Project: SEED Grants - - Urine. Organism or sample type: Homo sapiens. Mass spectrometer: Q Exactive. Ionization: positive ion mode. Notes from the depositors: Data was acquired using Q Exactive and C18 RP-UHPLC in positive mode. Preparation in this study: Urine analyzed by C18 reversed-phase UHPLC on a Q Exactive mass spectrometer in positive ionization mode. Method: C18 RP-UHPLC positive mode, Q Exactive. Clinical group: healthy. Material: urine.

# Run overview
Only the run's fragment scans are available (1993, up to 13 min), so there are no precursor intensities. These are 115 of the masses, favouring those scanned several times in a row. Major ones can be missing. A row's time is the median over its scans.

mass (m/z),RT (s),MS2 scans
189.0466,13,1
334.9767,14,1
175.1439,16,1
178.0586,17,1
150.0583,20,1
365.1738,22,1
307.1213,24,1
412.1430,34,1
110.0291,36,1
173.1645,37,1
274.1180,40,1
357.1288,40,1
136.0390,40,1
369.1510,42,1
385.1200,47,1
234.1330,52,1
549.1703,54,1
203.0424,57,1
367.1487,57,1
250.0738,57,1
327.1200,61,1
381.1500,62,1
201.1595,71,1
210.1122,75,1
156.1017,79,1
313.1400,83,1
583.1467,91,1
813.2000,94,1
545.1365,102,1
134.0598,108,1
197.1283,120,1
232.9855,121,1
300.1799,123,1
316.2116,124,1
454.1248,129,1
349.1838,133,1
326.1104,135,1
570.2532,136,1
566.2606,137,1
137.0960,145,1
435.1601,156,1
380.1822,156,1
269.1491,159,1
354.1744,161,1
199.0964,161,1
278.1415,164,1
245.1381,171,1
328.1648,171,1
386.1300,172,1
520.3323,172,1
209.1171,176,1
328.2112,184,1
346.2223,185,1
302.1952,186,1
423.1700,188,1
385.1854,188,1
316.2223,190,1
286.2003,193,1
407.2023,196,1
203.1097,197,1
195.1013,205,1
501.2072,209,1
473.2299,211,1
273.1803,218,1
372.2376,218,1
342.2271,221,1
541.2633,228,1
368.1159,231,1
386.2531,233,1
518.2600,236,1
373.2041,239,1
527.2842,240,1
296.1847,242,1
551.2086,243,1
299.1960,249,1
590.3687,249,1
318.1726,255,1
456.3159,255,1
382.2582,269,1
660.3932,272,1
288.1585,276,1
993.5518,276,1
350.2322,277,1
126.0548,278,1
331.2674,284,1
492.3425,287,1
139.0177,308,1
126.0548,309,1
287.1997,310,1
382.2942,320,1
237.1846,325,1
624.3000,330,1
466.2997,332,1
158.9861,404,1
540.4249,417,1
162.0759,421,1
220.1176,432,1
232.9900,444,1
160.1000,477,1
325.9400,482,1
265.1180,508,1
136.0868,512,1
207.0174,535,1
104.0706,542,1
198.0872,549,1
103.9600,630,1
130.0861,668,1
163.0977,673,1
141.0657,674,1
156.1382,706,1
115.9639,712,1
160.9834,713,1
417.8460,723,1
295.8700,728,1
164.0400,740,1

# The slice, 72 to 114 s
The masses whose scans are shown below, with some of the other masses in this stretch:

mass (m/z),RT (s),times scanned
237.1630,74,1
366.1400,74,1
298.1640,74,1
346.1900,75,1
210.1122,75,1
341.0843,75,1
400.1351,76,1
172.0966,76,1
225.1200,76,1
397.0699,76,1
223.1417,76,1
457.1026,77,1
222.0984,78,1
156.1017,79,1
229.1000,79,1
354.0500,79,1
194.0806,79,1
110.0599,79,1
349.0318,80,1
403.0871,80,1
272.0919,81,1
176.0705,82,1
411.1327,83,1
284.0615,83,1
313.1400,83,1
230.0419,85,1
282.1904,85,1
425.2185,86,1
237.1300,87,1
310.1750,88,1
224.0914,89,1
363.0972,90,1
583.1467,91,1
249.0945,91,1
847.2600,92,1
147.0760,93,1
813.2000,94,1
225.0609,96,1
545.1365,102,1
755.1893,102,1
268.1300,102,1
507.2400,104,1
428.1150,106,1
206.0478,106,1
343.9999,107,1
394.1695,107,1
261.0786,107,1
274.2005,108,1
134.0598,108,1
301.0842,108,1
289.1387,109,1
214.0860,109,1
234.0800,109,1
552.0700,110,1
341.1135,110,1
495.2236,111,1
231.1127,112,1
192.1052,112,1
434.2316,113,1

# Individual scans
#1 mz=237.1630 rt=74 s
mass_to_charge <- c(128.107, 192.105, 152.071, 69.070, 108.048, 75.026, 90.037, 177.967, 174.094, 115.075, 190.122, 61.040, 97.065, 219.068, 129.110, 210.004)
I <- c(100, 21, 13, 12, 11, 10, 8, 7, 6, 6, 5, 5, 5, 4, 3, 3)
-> Mass differences fit C2H7N to 192.105. Fragments with one fitting formula: 69.070 C5H9+. Tentative formulas, best first: C10H25N2O2S+, score 0.28.

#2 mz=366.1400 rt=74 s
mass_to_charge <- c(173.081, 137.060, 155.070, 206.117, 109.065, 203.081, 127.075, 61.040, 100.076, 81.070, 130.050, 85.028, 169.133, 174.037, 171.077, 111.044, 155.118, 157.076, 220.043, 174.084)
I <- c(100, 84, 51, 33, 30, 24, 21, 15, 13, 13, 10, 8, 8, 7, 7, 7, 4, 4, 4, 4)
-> Best ion formula, uncertain: C14H24NO10+. (p = 0.77).
Assigned peaks:
m/z 81.070 C6H9+
m/z 85.028 C4H5O2+
m/z 109.065 C7H9O+
m/z 111.044 C6H7O2+
m/z 127.075 C7H11O2+
m/z 137.060 C8H9O2+
m/z 155.070 C8H11O3+
m/z 173.081 C8H13O4+
m/z 206.117 C12H16NO2+

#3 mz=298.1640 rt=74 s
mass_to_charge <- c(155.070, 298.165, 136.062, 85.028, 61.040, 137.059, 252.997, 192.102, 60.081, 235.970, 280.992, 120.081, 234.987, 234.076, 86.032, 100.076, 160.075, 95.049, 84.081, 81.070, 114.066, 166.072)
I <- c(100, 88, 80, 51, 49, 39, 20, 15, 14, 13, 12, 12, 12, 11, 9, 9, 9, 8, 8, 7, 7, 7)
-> Ion C15H24NO5+, likely [M+H]+ of C15H23NO5; structure open. A better scan would help confirm this. (p = 0.83).
Assigned peaks:
m/z 60.081 C3H10N+
m/z 81.070 C6H9+
m/z 84.081 C5H10N+
m/z 85.028 C4H5O2+
m/z 95.049 C6H7O+
m/z 100.076 C5H10NO+
m/z 120.081 C8H10N+
m/z 137.059 C8H9O2+
m/z 155.070 C8H11O3+
m/z 160.075 C10H10NO+
m/z 192.102 C11H14NO2+
m/z 298.165 precursor

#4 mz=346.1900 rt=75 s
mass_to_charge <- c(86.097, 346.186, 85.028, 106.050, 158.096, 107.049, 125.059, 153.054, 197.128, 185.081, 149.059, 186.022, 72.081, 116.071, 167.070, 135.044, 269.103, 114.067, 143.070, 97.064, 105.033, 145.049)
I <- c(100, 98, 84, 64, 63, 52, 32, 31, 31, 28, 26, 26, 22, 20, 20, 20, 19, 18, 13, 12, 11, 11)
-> Fragments with one fitting formula: 158.096 C11H12N+, 153.054 C8H9O3+, 143.070 C7H11O3+, 125.059 C7H9O2+, 116.071 C5H10NO2+, 107.049 C7H7O+, 106.050 C3H8NO3+, 97.064 C6H9O+, 86.097 C5H12N+, 85.028 C4H5O2+, 72.081 C4H10N+.

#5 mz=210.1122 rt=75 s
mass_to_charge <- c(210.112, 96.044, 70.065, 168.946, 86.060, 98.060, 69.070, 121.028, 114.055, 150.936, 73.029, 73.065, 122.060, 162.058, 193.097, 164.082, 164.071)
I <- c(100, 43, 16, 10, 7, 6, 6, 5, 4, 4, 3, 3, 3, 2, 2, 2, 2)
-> Ion formula C11H16NO3+; adduct and structure open. (p = 0.98).
Assigned peaks:
m/z 69.070 C5H9+
m/z 70.065 C4H8N+
m/z 73.029 C3H5O2+
m/z 73.065 C4H9O+
m/z 86.060 C4H8NO+
m/z 96.044 C5H6NO+
m/z 98.060 C5H8NO+
m/z 114.055 C5H8NO2+ (loss of C6H8O)
m/z 121.028 C7H5O2+ (loss of C4H11NO)
m/z 122.060 C7H8NO+ (loss of C4H8O2)
m/z 210.112 precursor

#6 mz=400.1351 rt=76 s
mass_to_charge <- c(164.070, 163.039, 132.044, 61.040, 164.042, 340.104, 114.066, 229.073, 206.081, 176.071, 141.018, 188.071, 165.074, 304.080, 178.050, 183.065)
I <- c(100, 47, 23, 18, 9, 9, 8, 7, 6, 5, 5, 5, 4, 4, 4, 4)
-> Fragments with one fitting formula: 114.066 C4H8N3O+. Tentative formulas, best first: C16H22N3O9+, score 0.33.

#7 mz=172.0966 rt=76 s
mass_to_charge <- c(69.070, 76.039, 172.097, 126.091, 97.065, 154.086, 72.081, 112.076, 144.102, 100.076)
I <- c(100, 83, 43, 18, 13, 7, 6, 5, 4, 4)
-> Ion formula C8H14NO3+; adduct and structure open. (p = 1.00). Likely class: Carboxylic acids and derivatives.
Assigned peaks:
m/z 69.070 C5H9+
m/z 72.081 C4H10N+
m/z 76.039 C2H6NO2+ (loss of C6H8O)
m/z 97.065 C6H9O+ (loss of C2H5NO2)
m/z 100.076 C5H10NO+ (loss of C3H4O2)
m/z 112.076 C6H10NO+ (loss of C2H4O2)
m/z 126.091 C7H12NO+ (loss of CH2O2)
m/z 144.102 C7H14NO2+ (loss of CO)
m/z 154.086 C8H12NO2+ (loss of H2O)
m/z 172.097 precursor

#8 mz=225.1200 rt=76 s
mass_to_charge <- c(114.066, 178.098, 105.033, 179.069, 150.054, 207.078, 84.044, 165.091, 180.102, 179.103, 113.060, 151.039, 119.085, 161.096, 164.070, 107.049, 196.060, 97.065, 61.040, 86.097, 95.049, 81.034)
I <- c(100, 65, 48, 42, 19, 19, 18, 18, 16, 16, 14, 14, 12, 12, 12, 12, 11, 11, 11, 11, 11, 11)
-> Fragments with one fitting formula: 113.060 C6H9O2+, 97.065 C6H9O+, 86.097 C5H12N+, 84.044 C4H6NO+.

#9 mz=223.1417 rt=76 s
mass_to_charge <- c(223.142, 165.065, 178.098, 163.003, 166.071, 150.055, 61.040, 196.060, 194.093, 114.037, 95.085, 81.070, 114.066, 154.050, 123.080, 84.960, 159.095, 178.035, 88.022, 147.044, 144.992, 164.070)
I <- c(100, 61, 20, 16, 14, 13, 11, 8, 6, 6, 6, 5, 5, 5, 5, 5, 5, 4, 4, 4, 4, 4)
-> Ion formula C10H20N2NaO2+; adduct and structure open. Another ion of the same compound would help confirm this.

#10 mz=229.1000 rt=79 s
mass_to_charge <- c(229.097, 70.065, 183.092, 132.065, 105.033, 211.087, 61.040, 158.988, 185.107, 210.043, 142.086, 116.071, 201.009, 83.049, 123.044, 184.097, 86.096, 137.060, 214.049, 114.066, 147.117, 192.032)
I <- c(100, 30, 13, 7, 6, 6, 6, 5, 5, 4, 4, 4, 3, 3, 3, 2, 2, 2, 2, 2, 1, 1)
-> Fragments with one fitting formula: 142.086 C7H12NO2+, 137.060 C8H9O2+, 123.044 C7H7O2+, 116.071 C5H10NO2+, 86.096 C5H12N+, 83.049 C5H7O+, 70.065 C4H8N+.

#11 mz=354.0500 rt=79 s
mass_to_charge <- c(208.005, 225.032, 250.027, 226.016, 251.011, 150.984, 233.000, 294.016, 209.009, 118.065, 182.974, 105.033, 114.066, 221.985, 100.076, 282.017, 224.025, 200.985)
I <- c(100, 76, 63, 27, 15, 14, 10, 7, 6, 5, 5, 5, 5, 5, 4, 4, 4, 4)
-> Tentative formulas, best first: C12H12N5O6S+, score 0.53. If right, neutral C12H11N5O6S, [M+H]+. Under C12H12N5O6S+: assigned product ions: 282.017 C10H8N3O5S+, 251.011 C10H7N2O4S+, 250.027 C10H8N3O3S+, 226.016 C9H8NO4S+, 225.032 C9H9N2O3S+, 208.005 C9H6NO3S+, 118.065 C8H8N+, 114.066 C4H8N3O+, 105.033 C7H5O+.

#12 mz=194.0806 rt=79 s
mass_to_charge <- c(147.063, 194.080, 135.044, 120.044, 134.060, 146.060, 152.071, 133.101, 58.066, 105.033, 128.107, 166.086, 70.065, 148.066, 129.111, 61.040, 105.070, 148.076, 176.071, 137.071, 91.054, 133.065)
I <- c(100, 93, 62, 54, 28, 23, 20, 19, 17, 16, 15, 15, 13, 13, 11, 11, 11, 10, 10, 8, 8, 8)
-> Best ion formula, uncertain: C10H12NO3+. (p = 0.90).
Assigned peaks:
m/z 58.066 C3H8N+
m/z 70.065 C4H8N+
m/z 91.054 C7H7+
m/z 105.033 C7H5O+ (loss of C3H7NO2)
m/z 105.070 C8H9+ (loss of C2H3NO3)
m/z 120.044 C7H6NO+ (loss of C3H6O2)
m/z 133.065 C9H9O+ (loss of CH3NO2)
m/z 134.060 C8H8NO+ (loss of C2H4O2)
m/z 135.044 C8H7O2+ (loss of C2H5NO)
m/z 146.060 C9H8NO+ (loss of CH4O2)
m/z 148.076 C9H10NO+ (loss of CH2O2)
m/z 152.071 C8H10NO2+ (loss of C2H2O)
m/z 166.086 C9H12NO2+ (loss of CO)
m/z 176.071 C10H10NO2+ (loss of H2O)
m/z 194.080 precursor
Possible structures for C10H11NO3 [M+H]+ (probability):
N-[(E)-2-(2,5-dihydroxyphenyl)ethenyl]acetamide, CC(=O)NC=Cc1cc(O)ccc1O (5%)
N-acetyl-alpha-phenylglycine, CC(=O)NC(C(=O)O)c1ccccc1 (4%)
4-hydroxy-4a,5,6,9-tetrahydro-4H-furo[2,3-f]indolizin-7-one, O=C1CCC2C(O)c3ccoc3CN12 (3%)
other (88%)

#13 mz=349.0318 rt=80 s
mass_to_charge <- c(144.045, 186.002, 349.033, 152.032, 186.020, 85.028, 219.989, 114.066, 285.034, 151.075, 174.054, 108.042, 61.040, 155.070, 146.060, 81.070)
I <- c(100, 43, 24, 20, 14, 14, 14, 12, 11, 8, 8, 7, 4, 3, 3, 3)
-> Ion C10H18N2NaO4S3+, likely [M+Na]+ of C10H18N2O4S3; structure open. (p = 0.98). Likely class: Carboxylic acids and derivatives.
Assigned peaks:
m/z 85.028 C4H5O2+
m/z 108.042 C4H7NNaO+
m/z 151.075 C9H11O2+
m/z 152.032 C5H7NNaO3+
m/z 174.054 C10H8NO2+
m/z 186.002 C5H9NNaOS2+
m/z 186.020 C5H9NNaO3S+
m/z 219.989 C5H11NNaOS3+
m/z 285.034 C9H14N2NaO3S2+ (loss of CH4OS)
m/z 349.033 precursor
Possible structures for C10H18N2O4S3 [M+Na]+ (probability):
CC(=O)NC(CSC(S)=NCCC[S+](C)[O-])C(=O)O (48%)
other (52%)

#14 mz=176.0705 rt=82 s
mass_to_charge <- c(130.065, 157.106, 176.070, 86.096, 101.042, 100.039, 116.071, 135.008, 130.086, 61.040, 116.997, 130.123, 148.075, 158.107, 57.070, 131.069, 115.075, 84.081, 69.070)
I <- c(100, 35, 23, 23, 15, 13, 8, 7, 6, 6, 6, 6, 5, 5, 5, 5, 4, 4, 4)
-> Ion C10H10NO2+, likely [M+H]+ of C10H9NO2; structure open. (p = 0.92).
Assigned peaks:
m/z 100.039 C4H6NO2+ (loss of C6H4)
m/z 130.065 C9H8N+ (loss of CH2O2)
m/z 148.075 C9H10NO+ (loss of CO)
m/z 176.070 precursor
Possible structures for C10H9NO2 [M+H]+ (probability):
Indole-3-acetic acid, O=C(O)Cc1c[nH]c2ccccc12 (26%)
other (74%)

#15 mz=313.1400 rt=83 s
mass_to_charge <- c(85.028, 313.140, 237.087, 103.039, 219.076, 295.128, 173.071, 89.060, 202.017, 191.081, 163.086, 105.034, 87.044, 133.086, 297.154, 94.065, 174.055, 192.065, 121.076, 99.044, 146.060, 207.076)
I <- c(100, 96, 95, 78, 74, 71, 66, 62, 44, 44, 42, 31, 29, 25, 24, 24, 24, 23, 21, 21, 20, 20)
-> Ion C14H21N2O6+, likely [M+H]+ of C14H20N2O6; structure open. (p = 0.75).
Assigned peaks:
m/z 85.028 C4H5O2+
m/z 87.044 C4H7O2+
m/z 89.060 C4H9O2+
m/z 94.065 C6H8N+
m/z 99.044 C5H7O2+
m/z 103.039 C4H7O3+
m/z 105.034 C7H5O+
m/z 121.076 C7H9N2+
m/z 133.086 C6H13O3+
m/z 146.060 C9H8NO+
m/z 163.086 C9H11N2O+
m/z 191.081 C10H11N2O2+
m/z 192.065 C10H10NO3+
m/z 207.076 C10H11N2O3+
m/z 219.076 C11H11N2O3+
m/z 237.087 C11H13N2O4+ (loss of C3H8O2)
m/z 295.128 C14H19N2O5+ (loss of H2O)
m/z 313.140 precursor

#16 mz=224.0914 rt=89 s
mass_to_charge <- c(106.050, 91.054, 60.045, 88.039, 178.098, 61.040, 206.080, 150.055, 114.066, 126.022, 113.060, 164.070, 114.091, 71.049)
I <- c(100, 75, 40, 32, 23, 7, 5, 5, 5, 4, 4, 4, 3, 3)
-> C11H13NO4, [M+H]+, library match (level 2). SMILES N(C(=O)Cc1ccccc1)C(CO)C(=O)O.
Assigned peaks:
m/z 60.045 C2H6NO+
m/z 88.039 C3H6NO2+
m/z 91.054 C7H7+ benzyl/tropylium
m/z 106.050 C3H8NO3+
m/z 206.080 C11H12NO3+ (loss of H2O)

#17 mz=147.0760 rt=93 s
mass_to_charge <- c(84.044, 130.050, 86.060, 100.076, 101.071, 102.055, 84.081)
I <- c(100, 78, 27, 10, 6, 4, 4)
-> [M+H]+ of Glutamine (C5H10N2O3); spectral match. NC(CCC(=N)O)C(=O)O Isomers are not excluded.
Assigned peaks:
m/z 84.044 C4H6NO+ (loss of CH5NO2)
m/z 101.071 C4H9N2O+ (loss of CH2O2)
m/z 102.055 C4H8NO2+ (loss of CH3NO)
m/z 130.050 C5H8NO3+ (loss of NH3)

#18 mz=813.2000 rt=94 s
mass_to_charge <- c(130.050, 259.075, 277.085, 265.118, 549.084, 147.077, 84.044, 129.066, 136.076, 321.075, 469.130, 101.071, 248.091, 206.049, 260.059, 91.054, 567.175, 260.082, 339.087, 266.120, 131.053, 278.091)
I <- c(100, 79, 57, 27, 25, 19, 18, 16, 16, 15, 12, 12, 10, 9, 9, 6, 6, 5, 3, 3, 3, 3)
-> Fragments with one fitting formula: 147.077 C5H11N2O3+, 136.076 C8H10NO+, 130.050 C5H8NO3+, 129.066 C5H9N2O2+, 101.071 C4H9N2O+, 91.054 C7H7+, 84.044 C4H6NO+.

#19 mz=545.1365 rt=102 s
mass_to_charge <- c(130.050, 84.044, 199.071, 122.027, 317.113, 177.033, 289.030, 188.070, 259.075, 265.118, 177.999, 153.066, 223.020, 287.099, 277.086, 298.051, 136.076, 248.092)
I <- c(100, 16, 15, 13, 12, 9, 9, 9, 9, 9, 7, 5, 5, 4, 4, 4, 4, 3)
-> Ion C21H29N4O9S2+, likely [M+H]+ of C21H28N4O9S2; structure open. (p = 0.97). Likely class: Carboxylic acids and derivatives.
Assigned peaks:
m/z 84.044 C4H6NO+
m/z 122.027 C3H8NO2S+
m/z 130.050 C5H8NO3+
m/z 153.066 C7H9N2O2+
m/z 188.070 C11H10NO2+
m/z 199.071 C8H11N2O4+
m/z 265.118 C13H17N2O4+
Possible structures for C21H28N4O9S2 [M+H]+ (probability):
NC(CSSCC(NC(=O)CCC(NC(=O)Cc1ccccc1)C(=O)O)C(=O)NCC(=O)O)C(=O)O (in silico) (20%)
other (80%)

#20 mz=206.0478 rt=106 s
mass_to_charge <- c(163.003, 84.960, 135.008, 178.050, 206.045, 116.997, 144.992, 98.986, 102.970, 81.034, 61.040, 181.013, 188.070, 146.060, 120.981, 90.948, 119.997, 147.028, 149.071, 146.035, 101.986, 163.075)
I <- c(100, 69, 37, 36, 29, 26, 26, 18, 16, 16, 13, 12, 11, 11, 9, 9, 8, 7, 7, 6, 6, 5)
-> Best ion formula, uncertain: C7H12NO4S+. Another ion of the same compound would help confirm this. Some main peaks are unassigned, so the spectrum may be mixed.

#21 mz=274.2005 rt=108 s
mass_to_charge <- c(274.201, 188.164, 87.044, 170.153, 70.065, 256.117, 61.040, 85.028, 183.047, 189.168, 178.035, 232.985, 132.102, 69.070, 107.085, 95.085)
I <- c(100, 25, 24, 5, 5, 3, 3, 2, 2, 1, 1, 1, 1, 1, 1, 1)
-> Best ion formula, uncertain: C14H28NO4+. (p = 0.80).
Assigned peaks:
m/z 69.070 C5H9+
m/z 70.065 C4H8N+
m/z 85.028 C4H5O2+
m/z 87.044 C4H7O2+
m/z 132.102 C6H14NO2+
m/z 170.153 C10H20NO+
m/z 188.164 C10H22NO2+ (loss of C4H6O2)
m/z 274.201 precursor
Possible structures for C14H27NO4 [M+H]+ (probability):
3-[3-carboxypropyl(hexyl)amino]-2-methylpropanoic acid, CCCCCCN(CCCC(=O)O)CC(C)C(=O)O (13%)
other (87%)

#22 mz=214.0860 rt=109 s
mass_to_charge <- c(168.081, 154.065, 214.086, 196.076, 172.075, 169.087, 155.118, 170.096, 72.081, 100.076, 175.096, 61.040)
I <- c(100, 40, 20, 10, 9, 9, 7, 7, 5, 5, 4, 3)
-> Ion formula C13H12NO2+; adduct and structure open. (p = 1.00).
Assigned peaks:
m/z 154.065 C11H8N+ (loss of C2H4O2)
m/z 168.081 C12H10N+ (loss of CH2O2)
m/z 170.096 C12H12N+ (loss of CO2)
m/z 172.075 C11H10NO+ (loss of C2H2O)
m/z 196.076 C13H10NO+ (loss of H2O)
m/z 214.086 precursor

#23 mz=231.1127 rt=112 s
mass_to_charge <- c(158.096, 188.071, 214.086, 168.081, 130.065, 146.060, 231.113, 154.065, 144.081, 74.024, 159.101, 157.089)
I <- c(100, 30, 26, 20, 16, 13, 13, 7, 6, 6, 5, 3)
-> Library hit: Tetrahydroharman-3-carboxylic acid; C13H14N2O2; [M+H]+; CC1NC(C(=O)O)Cc2c1[nH]c1ccccc21. Regioisomers cannot be ruled out by MS2.
Assigned peaks:
m/z 74.024 C2H4NO2+
m/z 130.065 C9H8N+ indolylmethyl (quinolinium)
m/z 144.081 C10H10N+ (loss of C3H5NO2)
m/z 146.060 C9H8NO+ (loss of C4H7NO)
m/z 154.065 C11H8N+ (loss of C2H7NO2)
m/z 158.096 C11H12N+ (loss of C2H3NO2)
m/z 168.081 C12H10N+ (loss of CH5NO2)
m/z 188.071 C11H10NO2+ (loss of C2H5N)
m/z 214.086 C13H12NO2+ (loss of NH3)
m/z 231.113 precursor

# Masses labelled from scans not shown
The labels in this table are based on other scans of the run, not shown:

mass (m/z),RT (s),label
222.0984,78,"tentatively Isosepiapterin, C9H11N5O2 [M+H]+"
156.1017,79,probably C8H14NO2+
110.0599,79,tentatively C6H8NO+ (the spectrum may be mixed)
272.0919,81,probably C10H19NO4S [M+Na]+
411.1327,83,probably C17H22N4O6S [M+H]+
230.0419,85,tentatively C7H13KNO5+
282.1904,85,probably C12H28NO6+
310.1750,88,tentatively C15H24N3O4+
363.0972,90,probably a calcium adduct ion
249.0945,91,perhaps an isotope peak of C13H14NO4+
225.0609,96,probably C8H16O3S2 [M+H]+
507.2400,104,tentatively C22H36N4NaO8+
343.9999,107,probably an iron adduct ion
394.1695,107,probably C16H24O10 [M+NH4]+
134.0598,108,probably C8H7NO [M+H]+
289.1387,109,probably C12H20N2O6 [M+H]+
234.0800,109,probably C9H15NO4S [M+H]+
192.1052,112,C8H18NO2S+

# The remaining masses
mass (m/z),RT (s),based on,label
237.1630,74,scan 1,unknown
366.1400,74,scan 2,tentatively C14H24NO10+
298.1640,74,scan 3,probably C15H23NO5 [M+H]+
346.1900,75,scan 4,unknown
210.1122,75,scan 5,C11H16NO3+
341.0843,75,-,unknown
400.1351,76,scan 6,unknown
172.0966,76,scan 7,C8H14NO3+
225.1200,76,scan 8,unknown
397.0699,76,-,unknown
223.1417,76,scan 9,probably C10H20N2NaO2+
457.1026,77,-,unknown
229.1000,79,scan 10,unknown
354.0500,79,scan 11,unknown
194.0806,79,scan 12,tentatively C10H12NO3+
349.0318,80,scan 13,probably C10H18N2O4S3 [M+Na]+
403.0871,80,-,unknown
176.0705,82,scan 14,probably C10H9NO2 [M+H]+
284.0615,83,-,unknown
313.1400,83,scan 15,probably C14H20N2O6 [M+H]+
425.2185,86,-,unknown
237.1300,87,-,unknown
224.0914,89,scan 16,"putatively O=C(Cc1ccccc1)NC(CO)C(=O)O, C11H13NO4 [M+H]+"
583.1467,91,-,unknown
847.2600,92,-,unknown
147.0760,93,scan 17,"putatively Glutamine, C5H10N2O3 [M+H]+"
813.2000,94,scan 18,unknown
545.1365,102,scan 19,probably C21H28N4O9S2 [M+H]+
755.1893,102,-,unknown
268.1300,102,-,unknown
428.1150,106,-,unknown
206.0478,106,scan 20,tentatively C7H12NO4S+ (the spectrum may be mixed)
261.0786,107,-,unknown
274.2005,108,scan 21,tentatively C14H28NO4+
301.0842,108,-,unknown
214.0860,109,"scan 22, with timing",probably [M+H-NH3]+ of the molecule that gives 231.1127 (putatively Tetrahydroharman-3-carboxylic acid)
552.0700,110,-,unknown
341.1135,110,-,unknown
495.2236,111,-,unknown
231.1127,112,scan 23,"putatively Tetrahydroharman-3-carboxylic acid, C13H14N2O2 [M+H]+"
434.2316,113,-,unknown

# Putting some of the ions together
- At 112 s, 2 masses probably come from one molecule, putatively Tetrahydroharman-3-carboxylic acid (C13H14N2O2): 231.1127 [M+H]+ and 214.0860 [M+H-NH3]+.